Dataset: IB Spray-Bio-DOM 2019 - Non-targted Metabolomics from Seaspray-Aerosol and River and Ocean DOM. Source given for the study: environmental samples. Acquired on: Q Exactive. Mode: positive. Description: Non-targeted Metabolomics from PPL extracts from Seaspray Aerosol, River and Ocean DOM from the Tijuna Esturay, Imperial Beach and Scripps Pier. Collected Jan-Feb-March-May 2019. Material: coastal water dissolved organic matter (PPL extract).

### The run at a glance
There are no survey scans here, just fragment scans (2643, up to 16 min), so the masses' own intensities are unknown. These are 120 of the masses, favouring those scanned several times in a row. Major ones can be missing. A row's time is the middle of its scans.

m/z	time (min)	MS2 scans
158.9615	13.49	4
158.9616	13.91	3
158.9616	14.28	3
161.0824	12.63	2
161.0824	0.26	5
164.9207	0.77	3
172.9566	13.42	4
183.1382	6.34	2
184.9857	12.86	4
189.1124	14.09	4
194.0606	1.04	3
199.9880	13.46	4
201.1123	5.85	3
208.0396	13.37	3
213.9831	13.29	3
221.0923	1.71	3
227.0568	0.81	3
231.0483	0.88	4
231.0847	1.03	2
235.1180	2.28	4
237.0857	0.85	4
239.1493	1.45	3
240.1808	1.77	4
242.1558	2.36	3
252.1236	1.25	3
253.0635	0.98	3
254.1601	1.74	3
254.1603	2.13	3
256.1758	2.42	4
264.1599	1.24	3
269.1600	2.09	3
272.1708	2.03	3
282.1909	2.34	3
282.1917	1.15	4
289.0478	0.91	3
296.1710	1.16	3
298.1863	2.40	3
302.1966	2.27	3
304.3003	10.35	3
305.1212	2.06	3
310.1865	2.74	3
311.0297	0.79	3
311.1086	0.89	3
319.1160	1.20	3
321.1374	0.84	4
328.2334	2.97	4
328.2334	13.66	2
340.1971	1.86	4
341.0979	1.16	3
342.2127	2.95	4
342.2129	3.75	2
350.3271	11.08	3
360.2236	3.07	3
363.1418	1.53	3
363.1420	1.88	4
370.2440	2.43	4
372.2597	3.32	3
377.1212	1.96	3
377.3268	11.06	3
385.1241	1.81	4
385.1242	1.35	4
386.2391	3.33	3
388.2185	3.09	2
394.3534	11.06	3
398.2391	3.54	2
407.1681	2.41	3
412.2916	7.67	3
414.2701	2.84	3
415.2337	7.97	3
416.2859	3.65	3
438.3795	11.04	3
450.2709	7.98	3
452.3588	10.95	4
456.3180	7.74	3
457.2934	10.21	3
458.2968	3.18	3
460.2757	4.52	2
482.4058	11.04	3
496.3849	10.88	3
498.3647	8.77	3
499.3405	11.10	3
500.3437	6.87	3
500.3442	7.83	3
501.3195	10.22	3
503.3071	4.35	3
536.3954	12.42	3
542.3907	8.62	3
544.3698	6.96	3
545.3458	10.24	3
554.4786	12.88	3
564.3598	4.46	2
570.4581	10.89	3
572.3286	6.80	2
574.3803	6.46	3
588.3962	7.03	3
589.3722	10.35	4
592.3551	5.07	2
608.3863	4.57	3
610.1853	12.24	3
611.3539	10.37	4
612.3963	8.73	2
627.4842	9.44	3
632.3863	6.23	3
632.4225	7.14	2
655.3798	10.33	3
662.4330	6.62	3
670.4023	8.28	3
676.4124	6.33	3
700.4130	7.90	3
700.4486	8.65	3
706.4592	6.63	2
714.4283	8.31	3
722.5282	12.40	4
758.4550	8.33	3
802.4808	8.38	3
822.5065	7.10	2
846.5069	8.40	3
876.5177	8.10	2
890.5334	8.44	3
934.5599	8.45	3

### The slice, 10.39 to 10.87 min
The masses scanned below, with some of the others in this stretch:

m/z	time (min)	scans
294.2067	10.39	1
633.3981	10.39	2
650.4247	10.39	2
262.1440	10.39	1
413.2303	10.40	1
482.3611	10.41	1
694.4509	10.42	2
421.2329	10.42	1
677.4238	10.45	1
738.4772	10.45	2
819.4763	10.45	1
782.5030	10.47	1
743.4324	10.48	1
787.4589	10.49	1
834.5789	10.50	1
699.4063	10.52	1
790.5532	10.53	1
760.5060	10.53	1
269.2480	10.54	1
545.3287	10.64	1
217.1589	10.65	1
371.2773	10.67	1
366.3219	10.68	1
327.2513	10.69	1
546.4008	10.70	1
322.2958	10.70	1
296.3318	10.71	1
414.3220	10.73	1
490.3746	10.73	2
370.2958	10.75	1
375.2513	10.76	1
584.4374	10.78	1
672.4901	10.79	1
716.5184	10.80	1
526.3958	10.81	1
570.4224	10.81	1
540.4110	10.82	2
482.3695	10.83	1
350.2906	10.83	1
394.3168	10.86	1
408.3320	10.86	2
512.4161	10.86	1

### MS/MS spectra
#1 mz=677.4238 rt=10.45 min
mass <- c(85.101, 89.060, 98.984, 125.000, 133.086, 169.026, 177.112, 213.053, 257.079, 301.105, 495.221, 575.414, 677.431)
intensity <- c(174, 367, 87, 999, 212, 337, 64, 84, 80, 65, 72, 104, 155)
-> [M+H]+ of C31H65O13P; a weak lead is CCCCCCCCCCCCCOCCOCCOCCOCCOCCOCCOCCOCCOCCOP(=O)(O)O or something close to it. Confidence 0.65. Likely class: Organic phosphoric acids and derivatives.
Peak assignments: 85.101: C6H13+; 89.060: C4H9O2+; 98.984: H4O4P+; 125.000: C2H6O4P+; 169.026: C4H10O5P+; 213.053: C6H14O6P+; 257.079: C8H18O7P+; 301.105: C10H22O8P+; 495.221: C18H40O13P+; 677.431: C31H66O13P+ precursor

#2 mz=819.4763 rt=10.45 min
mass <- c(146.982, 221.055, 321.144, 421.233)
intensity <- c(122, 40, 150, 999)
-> Composition C36H78NaO14P2+; not identified further. Confidence 0.99. Likely class: Organic phosphoric acids and derivatives.
Peak assignments: 221.055: C6H15NaO5P+; 321.144: C12H27NaO6P+; 421.233: C18H39NaO7P+

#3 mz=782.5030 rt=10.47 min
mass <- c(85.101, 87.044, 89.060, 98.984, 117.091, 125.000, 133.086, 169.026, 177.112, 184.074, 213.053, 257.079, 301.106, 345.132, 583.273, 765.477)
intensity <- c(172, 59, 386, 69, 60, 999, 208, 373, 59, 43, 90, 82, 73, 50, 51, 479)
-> Precursor loses NH3 to 765.477. Small ions: 117.091 C6H13O2+, 89.060 C4H9O2+, 87.044 C4H7O2+, 85.101 C6H13+. Possible markers: 89.060 (polyethylene glycol unit).

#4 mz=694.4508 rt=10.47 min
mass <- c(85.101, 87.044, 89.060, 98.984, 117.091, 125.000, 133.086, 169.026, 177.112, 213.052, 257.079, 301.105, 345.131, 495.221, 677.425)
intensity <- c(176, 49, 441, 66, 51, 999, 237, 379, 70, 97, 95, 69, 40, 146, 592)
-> Comes out with scan 1, and together they fit one molecule, C31H65O13P, as [M+H]+ there and [M+NH4]+ here. That would make the ion C31H69NO13P+.
Peak assignments: 85.101: C6H13+; 87.044: C4H7O2+; 89.060: C4H9O2+; 98.984: H4O4P+; 117.091: C6H13O2+; 125.000: C2H6O4P+; 169.026: C4H10O5P+; 213.052: C6H14O6P+; 257.079: C8H18O7P+; 301.105: C10H22O8P+; 345.131: C12H26O9P+; 495.221: C18H40O13P+; 677.425: C31H66O13P+ loss of NH3

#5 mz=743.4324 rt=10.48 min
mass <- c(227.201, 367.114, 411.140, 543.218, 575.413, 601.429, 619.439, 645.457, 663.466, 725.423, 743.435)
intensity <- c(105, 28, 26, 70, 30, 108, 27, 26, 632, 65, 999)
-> Precursor loses H2O to 725.423, HPO3 to 663.466.

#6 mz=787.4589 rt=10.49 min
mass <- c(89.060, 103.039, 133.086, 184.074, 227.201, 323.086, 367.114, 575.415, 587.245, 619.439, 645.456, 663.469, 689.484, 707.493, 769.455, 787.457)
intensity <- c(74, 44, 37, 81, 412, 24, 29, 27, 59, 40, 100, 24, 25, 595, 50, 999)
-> Precursor loses HPO3 to 707.493. Small ions: 103.039 C4H7O3+, 89.060 C4H9O2+.

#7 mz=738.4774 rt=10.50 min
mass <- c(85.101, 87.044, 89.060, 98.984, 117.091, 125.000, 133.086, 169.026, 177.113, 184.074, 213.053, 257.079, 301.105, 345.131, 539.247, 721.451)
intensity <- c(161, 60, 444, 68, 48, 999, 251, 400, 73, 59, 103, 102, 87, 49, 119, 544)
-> Precursor loses NH3 to 721.451. Small ions: 89.060 C4H9O2+, 87.044 C4H7O2+, 85.101 C6H13+. Possible markers: 89.060 (polyethylene glycol unit). Formula candidates: C38H69NNaO11+, score 0.41.

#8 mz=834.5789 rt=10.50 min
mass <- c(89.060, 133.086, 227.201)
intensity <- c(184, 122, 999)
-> Likely CCCCCCCCCCCC(=O)OCCOCCOCCOCCOCCOCCOCCOCCOCCOCCOCCOCCOCCOCCO or a close isomer (C40H80O16, [M+NH4]+). Confidence 0.74. Likely class: Fatty Acyls.
Peak assignments: 89.060: C4H9O2+; 227.201: C14H27O2+

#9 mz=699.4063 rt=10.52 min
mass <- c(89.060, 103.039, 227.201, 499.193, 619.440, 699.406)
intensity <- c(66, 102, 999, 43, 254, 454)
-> Appears at about the same time as scan 1, and together they fit one molecule, C31H65O13P, as [M+H]+ there and [M+Na]+ here. So this ion is probably C31H65NaO13P+.
Peak assignments: 89.060: C4H9O2+; 103.039: C4H7O3+; 227.201: C14H27O2+; 499.193: C18H37NaO12P+; 619.440: C31H64NaO10+ loss of HPO3; 699.406: C31H65NaO13P+ precursor
Candidates for C31H65O13P [M+Na]+, with the chance of each: CCCCCCCCCCCCCOCCOCCOCCOCCOCCOCCOCCOCCOCCOP(=O)(O)O: 34%; not listed: 66%

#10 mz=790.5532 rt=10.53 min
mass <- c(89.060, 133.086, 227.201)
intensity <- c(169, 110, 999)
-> Likely CCCCCCCCCCCC(=O)OCCOCCOCCOCCOCCOCCOCCOCCOCCOCCOCCOCCOCCO or a close isomer (C38H76O15, [M+NH4]+). Confidence 0.72. Likely class: Fatty Acyls.
Peak assignments: 89.060: C4H9O2+; 227.201: C14H27O2+

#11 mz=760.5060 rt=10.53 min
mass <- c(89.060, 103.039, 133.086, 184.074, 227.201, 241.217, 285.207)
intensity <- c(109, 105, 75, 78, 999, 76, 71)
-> [M+NH4]+ of C36H70O15; a weak lead is CCCCCCCCCCCC(=O)OCCOCCOCCOCCOCCOCCOCCOCCOCCOCCOCCOCC(=O)O or something close to it. Confidence 0.65. Likely class: Carboxylic acids and derivatives.
Peak assignments: 89.060: C4H9O2+; 103.039: C4H7O3+; 227.201: C14H27O2+; 241.217: C15H29O2+; 285.207: C16H29O4+

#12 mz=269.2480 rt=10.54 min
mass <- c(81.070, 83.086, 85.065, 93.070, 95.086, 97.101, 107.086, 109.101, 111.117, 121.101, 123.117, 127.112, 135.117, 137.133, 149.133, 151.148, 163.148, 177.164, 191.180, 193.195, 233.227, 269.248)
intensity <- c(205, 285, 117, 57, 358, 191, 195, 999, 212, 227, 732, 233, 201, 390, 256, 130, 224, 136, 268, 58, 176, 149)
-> C17H33O2+; most likely C17H32O2 as [M+H]+. No structure assigned. Confidence 0.83.
Peak assignments: 81.070: C6H9+; 83.086: C6H11+; 85.065: C5H9O+; 93.070: C7H9+; 95.086: C7H11+; 97.101: C7H13+; 107.086: C8H11+; 109.101: C8H13+; 111.117: C8H15+; 121.101: C9H13+; 123.117: C9H15+; 127.112: C8H15O+; 135.117: C10H15+; 137.133: C10H17+; 151.148: C11H19+; 191.180: C14H23+; 193.195: C14H25+ loss of C3H8O2; 233.227: C17H29+ loss of 2 H2O; 269.248: C17H33O2+ precursor

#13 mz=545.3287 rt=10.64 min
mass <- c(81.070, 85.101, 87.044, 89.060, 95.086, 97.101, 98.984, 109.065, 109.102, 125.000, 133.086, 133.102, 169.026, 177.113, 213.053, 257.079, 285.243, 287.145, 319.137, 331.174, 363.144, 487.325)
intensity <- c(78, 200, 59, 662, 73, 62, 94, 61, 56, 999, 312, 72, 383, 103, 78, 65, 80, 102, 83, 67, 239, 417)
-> Small ions: 109.102 C8H13+, 109.065 C7H9O+, 97.101 C7H13+, 95.086 C7H11+, 89.060 C4H9O2+, 87.044 C4H7O2+, 85.101 C6H13+, 81.070 C6H9+. Possible markers: 89.060 (polyethylene glycol unit).

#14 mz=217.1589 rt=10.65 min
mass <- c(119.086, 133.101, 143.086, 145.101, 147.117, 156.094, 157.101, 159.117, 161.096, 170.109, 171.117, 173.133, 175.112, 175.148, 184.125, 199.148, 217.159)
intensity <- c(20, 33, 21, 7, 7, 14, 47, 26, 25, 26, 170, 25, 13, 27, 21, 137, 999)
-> Composition C15H21O+; not identified further. Confidence 1.00.
Peak assignments: 119.086: C9H11+ loss of C6H10O; 143.086: C11H11+ loss of C4H10O; 145.101: C11H13+ loss of C4H8O; 147.117: C11H15+ loss of C4H6O; 157.101: C12H13+ loss of C3H8O; 159.117: C12H15+ loss of C3H6O; 161.096: C11H13O+ loss of C4H8; 170.109: C13H14+•; 171.117: C13H15+ loss of C2H6O; 173.133: C13H17+ loss of C2H4O; 175.112: C12H15O+ loss of C3H6; 175.148: C13H19+ loss of C2H2O; 184.125: C14H16+•; 199.148: C15H19+ loss of H2O; 217.159: C15H21O+ precursor

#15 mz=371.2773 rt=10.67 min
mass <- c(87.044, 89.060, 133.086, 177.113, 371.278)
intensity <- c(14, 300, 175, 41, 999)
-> C19H40NaO5+; most likely C19H40O5 as [M+Na]+. No structure assigned. Confidence 0.85.
Peak assignments: 87.044: C4H7O2+; 371.278: C19H40NaO5+ precursor
Candidates for C19H40O5 [M+Na]+, with the chance of each: 3-(2-hydroxy-3-tridecoxypropoxy)propane-1,2-diol, CCCCCCCCCCCCCOCC(O)COCC(O)CO: 18%; 2-[2-[2-(2-undecoxyethoxy)ethoxy]ethoxy]ethanol, CCCCCCCCCCCOCCOCCOCCOCCO: 3%; not listed: 79%

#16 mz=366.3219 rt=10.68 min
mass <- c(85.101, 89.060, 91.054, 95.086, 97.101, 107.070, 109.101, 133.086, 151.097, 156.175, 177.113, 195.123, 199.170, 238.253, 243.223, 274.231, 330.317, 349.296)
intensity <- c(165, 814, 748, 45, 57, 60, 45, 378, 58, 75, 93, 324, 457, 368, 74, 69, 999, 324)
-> Elutes with scan 15, and the two masses fit one molecule, C19H40O5, as [M+Na]+ there and [M+NH4]+ here. The ion is then C19H44NO5+.
Peak assignments: 85.101: C6H13+; 91.054: C7H7+; 95.086: C7H11+; 97.101: C7H13+; 107.070: C4H11O3+; 109.101: C8H13+; 151.097: C6H15O4+; 156.175: C10H22N+; 195.123: C8H19O5+; 199.170: C12H23O2+; 238.253: C16H32N+; 349.296: C19H41O5+ loss of NH3

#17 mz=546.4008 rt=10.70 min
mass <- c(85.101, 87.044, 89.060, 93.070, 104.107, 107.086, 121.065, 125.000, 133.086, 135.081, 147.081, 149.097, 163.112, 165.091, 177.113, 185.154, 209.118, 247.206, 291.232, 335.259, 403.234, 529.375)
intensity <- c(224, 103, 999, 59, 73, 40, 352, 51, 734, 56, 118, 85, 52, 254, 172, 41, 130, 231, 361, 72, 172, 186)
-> Composition C29H56NO8+; not identified further. Confidence 1.00. Likely class: Benzene and substituted derivatives.
Peak assignments: 85.101: C6H13+; 87.044: C4H7O2+; 93.070: C7H9+; 107.086: C8H11+; 121.065: C8H9O+; 135.081: C9H11O+; 147.081: C10H11O+; 149.097: C10H13O+; 163.112: C11H15O+; 165.091: C10H13O2+; 185.154: C11H21O2+; 209.118: C12H17O3+; 247.206: C17H27O+; 291.232: C19H31O2+; 403.234: C20H35O8+; 529.375: C29H53O8+ loss of NH3

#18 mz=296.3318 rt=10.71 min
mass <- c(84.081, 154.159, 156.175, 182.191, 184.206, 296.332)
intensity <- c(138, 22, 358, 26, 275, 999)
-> C20H42N+; most likely C20H42N as [M]+. No structure assigned. Confidence 0.78.
Peak assignments: 84.081: C5H10N+; 154.159: C10H20N+; 156.175: C10H22N+; 182.191: C12H24N+; 184.206: C12H26N+; 296.332: C20H42N+ precursor

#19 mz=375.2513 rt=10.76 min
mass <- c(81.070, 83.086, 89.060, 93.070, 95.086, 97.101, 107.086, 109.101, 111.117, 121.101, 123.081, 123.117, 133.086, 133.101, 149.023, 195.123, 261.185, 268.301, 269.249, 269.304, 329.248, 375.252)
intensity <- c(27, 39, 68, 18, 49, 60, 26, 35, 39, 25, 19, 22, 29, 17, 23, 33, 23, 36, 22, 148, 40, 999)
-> C21H36NaO4+; most likely C21H36O4 as [M+Na]+. No structure assigned. Confidence 0.92. Likely class: Phenol ethers. This ion alone may not settle the call.
Peak assignments: 81.070: C6H9+; 83.086: C6H11+; 93.070: C7H9+; 95.086: C7H11+; 97.101: C7H13+; 107.086: C8H11+; 109.101: C8H13+; 111.117: C8H15+; 121.101: C9H13+; 123.081: C8H11O+; 123.117: C9H15+; 261.185: C17H25O2+; 375.252: C21H36NaO4+ precursor

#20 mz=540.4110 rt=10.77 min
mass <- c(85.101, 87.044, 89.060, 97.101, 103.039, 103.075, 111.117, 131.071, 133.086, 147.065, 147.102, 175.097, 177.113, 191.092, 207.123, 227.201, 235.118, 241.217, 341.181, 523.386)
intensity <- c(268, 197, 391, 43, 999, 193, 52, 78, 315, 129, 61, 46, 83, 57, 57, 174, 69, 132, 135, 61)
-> C27H58NO9+; most likely C27H54O9 as [M+NH4]+. No structure assigned. Confidence 0.92. Likely class: Carboxylic acids and derivatives.
Peak assignments: 85.101: C6H13+; 87.044: C4H7O2+; 89.060: C4H9O2+; 97.101: C7H13+; 103.039: C4H7O3+; 103.075: C5H11O2+; 111.117: C8H15+; 131.071: C6H11O3+; 147.065: C6H11O4+; 147.102: C7H15O3+; 175.097: C8H15O4+; 191.092: C8H15O5+; 207.123: C9H19O5+; 227.201: C14H27O2+; 235.118: C10H19O6+; 241.217: C15H29O2+; 341.181: C14H29O9+; 523.386: C27H55O9+ loss of NH3
Candidates for C27H54O9 [M+NH4]+, with the chance of each: CCCCCCCCCCCCCOCCOCCOCCOCCOCCOCCOCC(=O)O: 13%; not listed: 87%

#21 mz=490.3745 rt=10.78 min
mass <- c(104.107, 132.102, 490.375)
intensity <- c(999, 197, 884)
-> Likely LDGCC 16:0, CCCCCCCCCCCCCCCC(=O)OCC(O)COC(OCC[N+](C)(C)C)C(=O)[O-] or a close isomer (C26H51NO7, [M+H]+). Confidence 0.84.
Peak assignments: 104.107: C5H14NO+; 132.102: C6H14NO2+; 490.375: C26H52NO7+ precursor

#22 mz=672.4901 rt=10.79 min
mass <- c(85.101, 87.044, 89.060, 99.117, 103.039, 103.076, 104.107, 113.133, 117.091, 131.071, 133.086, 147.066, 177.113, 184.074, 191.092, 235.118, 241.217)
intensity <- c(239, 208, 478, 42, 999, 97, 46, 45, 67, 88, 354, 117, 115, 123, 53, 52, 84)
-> C33H70NO12+; most likely C33H66O12 as [M+NH4]+. No structure assigned. Confidence 0.96. Likely class: Carboxylic acids and derivatives.
Peak assignments: 85.101: C6H13+; 87.044: C4H7O2+; 89.060: C4H9O2+; 99.117: C7H15+; 103.039: C4H7O3+; 103.076: C5H11O2+; 113.133: C8H17+; 117.091: C6H13O2+; 131.071: C6H11O3+; 147.066: C6H11O4+; 191.092: C8H15O5+; 235.118: C10H19O6+; 241.217: C15H29O2+

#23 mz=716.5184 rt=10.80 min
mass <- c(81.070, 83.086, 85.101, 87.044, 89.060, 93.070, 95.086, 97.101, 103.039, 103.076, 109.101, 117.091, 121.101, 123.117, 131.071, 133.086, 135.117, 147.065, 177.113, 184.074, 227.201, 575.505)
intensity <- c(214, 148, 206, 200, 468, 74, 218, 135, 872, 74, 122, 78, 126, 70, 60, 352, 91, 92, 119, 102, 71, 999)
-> Tentative composition C35H74NO13+. This spectrum alone may not be enough to confirm it. Confidence 0.54.
Peak assignments: 81.070: C6H9+; 83.086: C6H11+; 85.101: C6H13+; 87.044: C4H7O2+; 89.060: C4H9O2+; 93.070: C7H9+; 95.086: C7H11+; 97.101: C7H13+; 103.039: C4H7O3+; 103.076: C5H11O2+; 109.101: C8H13+; 117.091: C6H13O2+; 121.101: C9H13+; 123.117: C9H15+; 131.071: C6H11O3+; 135.117: C10H15+; 147.065: C6H11O4+; 227.201: C14H27O2+

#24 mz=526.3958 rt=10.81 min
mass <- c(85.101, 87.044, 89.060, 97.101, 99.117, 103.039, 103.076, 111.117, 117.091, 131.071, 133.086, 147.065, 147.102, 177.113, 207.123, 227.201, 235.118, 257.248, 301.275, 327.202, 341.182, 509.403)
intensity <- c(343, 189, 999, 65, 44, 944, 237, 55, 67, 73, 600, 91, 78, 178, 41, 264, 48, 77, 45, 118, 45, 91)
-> C26H56NO9+; most likely C26H52O9 as [M+NH4]+. No structure assigned. Confidence 0.97.
Peak assignments: 85.101: C6H13+; 87.044: C4H7O2+; 89.060: C4H9O2+; 97.101: C7H13+; 99.117: C7H15+; 103.039: C4H7O3+; 103.076: C5H11O2+; 111.117: C8H15+; 117.091: C6H13O2+; 131.071: C6H11O3+; 147.065: C6H11O4+; 147.102: C7H15O3+; 207.123: C9H19O5+; 227.201: C14H27O2+; 235.118: C10H19O6+; 257.248: C16H33O2+; 301.275: C18H37O3+; 327.202: C14H31O8+; 341.182: C14H29O9+
Candidates for C26H52O9 [M+NH4]+, with the chance of each: CCCCCCCCCCCCOCCOCCOCCOCCOCCOCCOCC(=O)O: 18%; not listed: 82%

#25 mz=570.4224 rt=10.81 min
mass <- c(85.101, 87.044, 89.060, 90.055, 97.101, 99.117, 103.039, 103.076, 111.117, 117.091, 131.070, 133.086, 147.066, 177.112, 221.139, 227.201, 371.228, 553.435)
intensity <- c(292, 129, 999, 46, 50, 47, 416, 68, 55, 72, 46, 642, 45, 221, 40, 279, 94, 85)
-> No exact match. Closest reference: Polidocanol, CCCCCCCCCCCCOCCOCCOCCOCCOCCOCCOCCOCCOCCO ([M+NH4]+ 600.4681), shifted by -30.0470 (-C2H6). Ion C28H60NO10+, neutral C28H56O10. Treat the relationship as a lead only.
Peak assignments: 85.101: C6H13+; 87.044: C4H7O2+; 89.060: C4H9O2+; 97.101: C7H13+; 99.117: C7H15+; 103.039: C4H7O3+; 111.117: C8H15+; 117.091: C6H13O2+; 131.070: C6H11O3+; 147.066: C6H11O4+; 221.139: C10H21O5+; 227.201: C14H27O2+; 371.228: C16H35O9+

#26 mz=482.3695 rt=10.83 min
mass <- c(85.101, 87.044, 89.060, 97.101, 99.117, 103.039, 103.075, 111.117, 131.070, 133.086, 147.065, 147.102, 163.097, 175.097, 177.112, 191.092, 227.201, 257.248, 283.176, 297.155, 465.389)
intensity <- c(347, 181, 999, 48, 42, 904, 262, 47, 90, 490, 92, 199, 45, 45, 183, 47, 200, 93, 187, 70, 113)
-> C24H52NO8+; most likely C24H48O8 as [M+NH4]+. No structure assigned. Confidence 0.81.
Peak assignments: 85.101: C6H13+; 87.044: C4H7O2+; 89.060: C4H9O2+; 97.101: C7H13+; 99.117: C7H15+; 103.039: C4H7O3+; 103.075: C5H11O2+; 111.117: C8H15+; 131.070: C6H11O3+; 147.065: C6H11O4+; 147.102: C7H15O3+; 163.097: C7H15O4+; 175.097: C8H15O4+; 191.092: C8H15O5+; 227.201: C14H27O2+; 257.248: C16H33O2+; 283.176: C12H27O7+; 297.155: C12H25O8+
Candidates for C24H48O8 [M+NH4]+, with the chance of each: 3,6,9,12,15,18-Hexaoxatriacontanoic acid, CCCCCCCCCCCCOCCOCCOCCOCCOCCOCC(=O)O: 24%; not listed: 76%

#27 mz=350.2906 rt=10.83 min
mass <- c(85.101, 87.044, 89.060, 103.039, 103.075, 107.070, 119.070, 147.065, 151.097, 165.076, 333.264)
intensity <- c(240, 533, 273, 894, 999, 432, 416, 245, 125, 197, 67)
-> C18H40NO5+; most likely C18H36O5 as [M+NH4]+. No structure assigned. Confidence 0.98.
Peak assignments: 85.101: C6H13+; 87.044: C4H7O2+; 103.039: C4H7O3+; 103.075: C5H11O2+; 107.070: C4H11O3+; 119.070: C5H11O3+; 147.065: C6H11O4+; 151.097: C6H15O4+; 165.076: C6H13O5+; 333.264: C18H37O5+ loss of NH3

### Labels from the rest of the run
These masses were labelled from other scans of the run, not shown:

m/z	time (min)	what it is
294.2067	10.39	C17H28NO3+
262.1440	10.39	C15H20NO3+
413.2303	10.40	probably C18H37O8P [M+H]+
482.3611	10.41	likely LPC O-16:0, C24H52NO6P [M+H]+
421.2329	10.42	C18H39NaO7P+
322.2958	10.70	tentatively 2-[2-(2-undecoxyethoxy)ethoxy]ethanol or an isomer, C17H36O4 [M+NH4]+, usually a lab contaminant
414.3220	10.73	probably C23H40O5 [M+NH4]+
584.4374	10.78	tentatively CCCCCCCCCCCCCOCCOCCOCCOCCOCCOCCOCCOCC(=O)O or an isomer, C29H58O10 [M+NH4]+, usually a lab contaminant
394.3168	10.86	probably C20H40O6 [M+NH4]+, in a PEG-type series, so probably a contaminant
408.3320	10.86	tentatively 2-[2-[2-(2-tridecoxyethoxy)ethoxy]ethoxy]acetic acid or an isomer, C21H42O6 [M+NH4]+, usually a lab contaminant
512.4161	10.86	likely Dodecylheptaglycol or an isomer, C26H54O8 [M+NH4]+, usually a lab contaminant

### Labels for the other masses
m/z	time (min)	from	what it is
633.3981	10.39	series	probably an ethoxylated polymer, one of a series with steps of C2H4O
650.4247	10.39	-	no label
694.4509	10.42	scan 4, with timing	probably [M+NH4]+ of the molecule that gives 677.4238 (C31H65O13P), usually a lab contaminant
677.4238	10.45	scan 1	tentatively CCCCCCCCCCCCCOCCOCCOCCOCCOCCOCCOCCOCCOCCOP(=O)(O)O or an isomer, C31H65O13P [M+H]+, usually a lab contaminant
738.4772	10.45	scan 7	no label
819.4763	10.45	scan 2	C36H78NaO14P2+
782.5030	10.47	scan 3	no label
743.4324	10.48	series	probably an ethoxylated polymer, one of a series with steps of C2H4O
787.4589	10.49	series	probably an ethoxylated polymer, one of a series with steps of C2H4O
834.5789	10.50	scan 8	likely CCCCCCCCCCCC(=O)OCCOCCOCCOCCOCCOCCOCCOCCOCCOCCOCCOCCOCCOCCO or an isomer, C40H80O16 [M+NH4]+, usually a lab contaminant
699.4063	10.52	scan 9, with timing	probably [M+Na]+ of the molecule that gives 677.4238 (C31H65O13P), usually a lab contaminant
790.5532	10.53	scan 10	likely CCCCCCCCCCCC(=O)OCCOCCOCCOCCOCCOCCOCCOCCOCCOCCOCCOCCOCCO or an isomer, C38H76O15 [M+NH4]+, usually a lab contaminant
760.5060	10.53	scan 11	tentatively CCCCCCCCCCCC(=O)OCCOCCOCCOCCOCCOCCOCCOCCOCCOCCOCCOCC(=O)O or an isomer, C36H70O15 [M+NH4]+, usually a lab contaminant
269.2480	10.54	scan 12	probably C17H32O2 [M+H]+
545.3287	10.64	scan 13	no label
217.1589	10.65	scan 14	C15H21O+
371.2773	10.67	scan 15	probably C19H40O5 [M+Na]+
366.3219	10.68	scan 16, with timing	probably [M+NH4]+ of the molecule that gives 371.2773 (C19H40O5)
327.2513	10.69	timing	probably [M+Na]+ of the molecule that gives 322.2958 (tentatively 2-[2-(2-undecoxyethoxy)ethoxy]ethanol or an isomer), usually a lab contaminant
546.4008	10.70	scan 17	C29H56NO8+
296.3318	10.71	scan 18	probably C20H42N [M]+
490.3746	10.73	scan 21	likely LDGCC 16:0 or an isomer, C26H51NO7 [M+H]+
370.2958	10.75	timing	probably [M+NH4]+ of the molecule that gives 375.2513 (C21H36O4)
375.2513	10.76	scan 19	probably C21H36O4 [M+Na]+
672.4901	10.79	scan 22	probably C33H66O12 [M+NH4]+
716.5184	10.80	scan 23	tentatively C35H74NO13+
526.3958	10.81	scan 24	probably C26H52O9 [M+NH4]+, in a PEG-type series, so probably a contaminant
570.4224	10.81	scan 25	probably C28H56O10 [M+NH4]+, in a PEG-type series, so probably a contaminant
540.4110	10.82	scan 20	probably C27H54O9 [M+NH4]+, in a PEG-type series, so probably a contaminant
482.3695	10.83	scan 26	probably C24H48O8 [M+NH4]+, in a PEG-type series, so probably a contaminant
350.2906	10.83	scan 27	probably C18H36O5 [M+NH4]+, in a PEG-type series, so probably a contaminant

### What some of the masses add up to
- At 10.45 min, 3 masses probably come from one molecule, tentatively CCCCCCCCCCCCCOCCOCCOCCOCCOCCOCCOCCOCCOCCOP(=O)(O)O or an isomer (C31H65O13P), usually a lab contaminant: 677.4238 [M+H]+, 699.4063 [M+Na]+ and 694.4509 [M+NH4]+.
- At 10.67 min, 2 masses probably come from one molecule, C19H40O5: 371.2773 [M+Na]+ and 366.3219 [M+NH4]+.
- At 10.70 min, 2 masses probably come from one molecule, tentatively 2-[2-(2-undecoxyethoxy)ethoxy]ethanol or an isomer (C17H36O4), usually a lab contaminant: 322.2958 [M+NH4]+ and 327.2513 [M+Na]+.
- At 10.76 min, 2 masses probably come from one molecule, C21H36O4: 375.2513 [M+Na]+ and 370.2958 [M+NH4]+.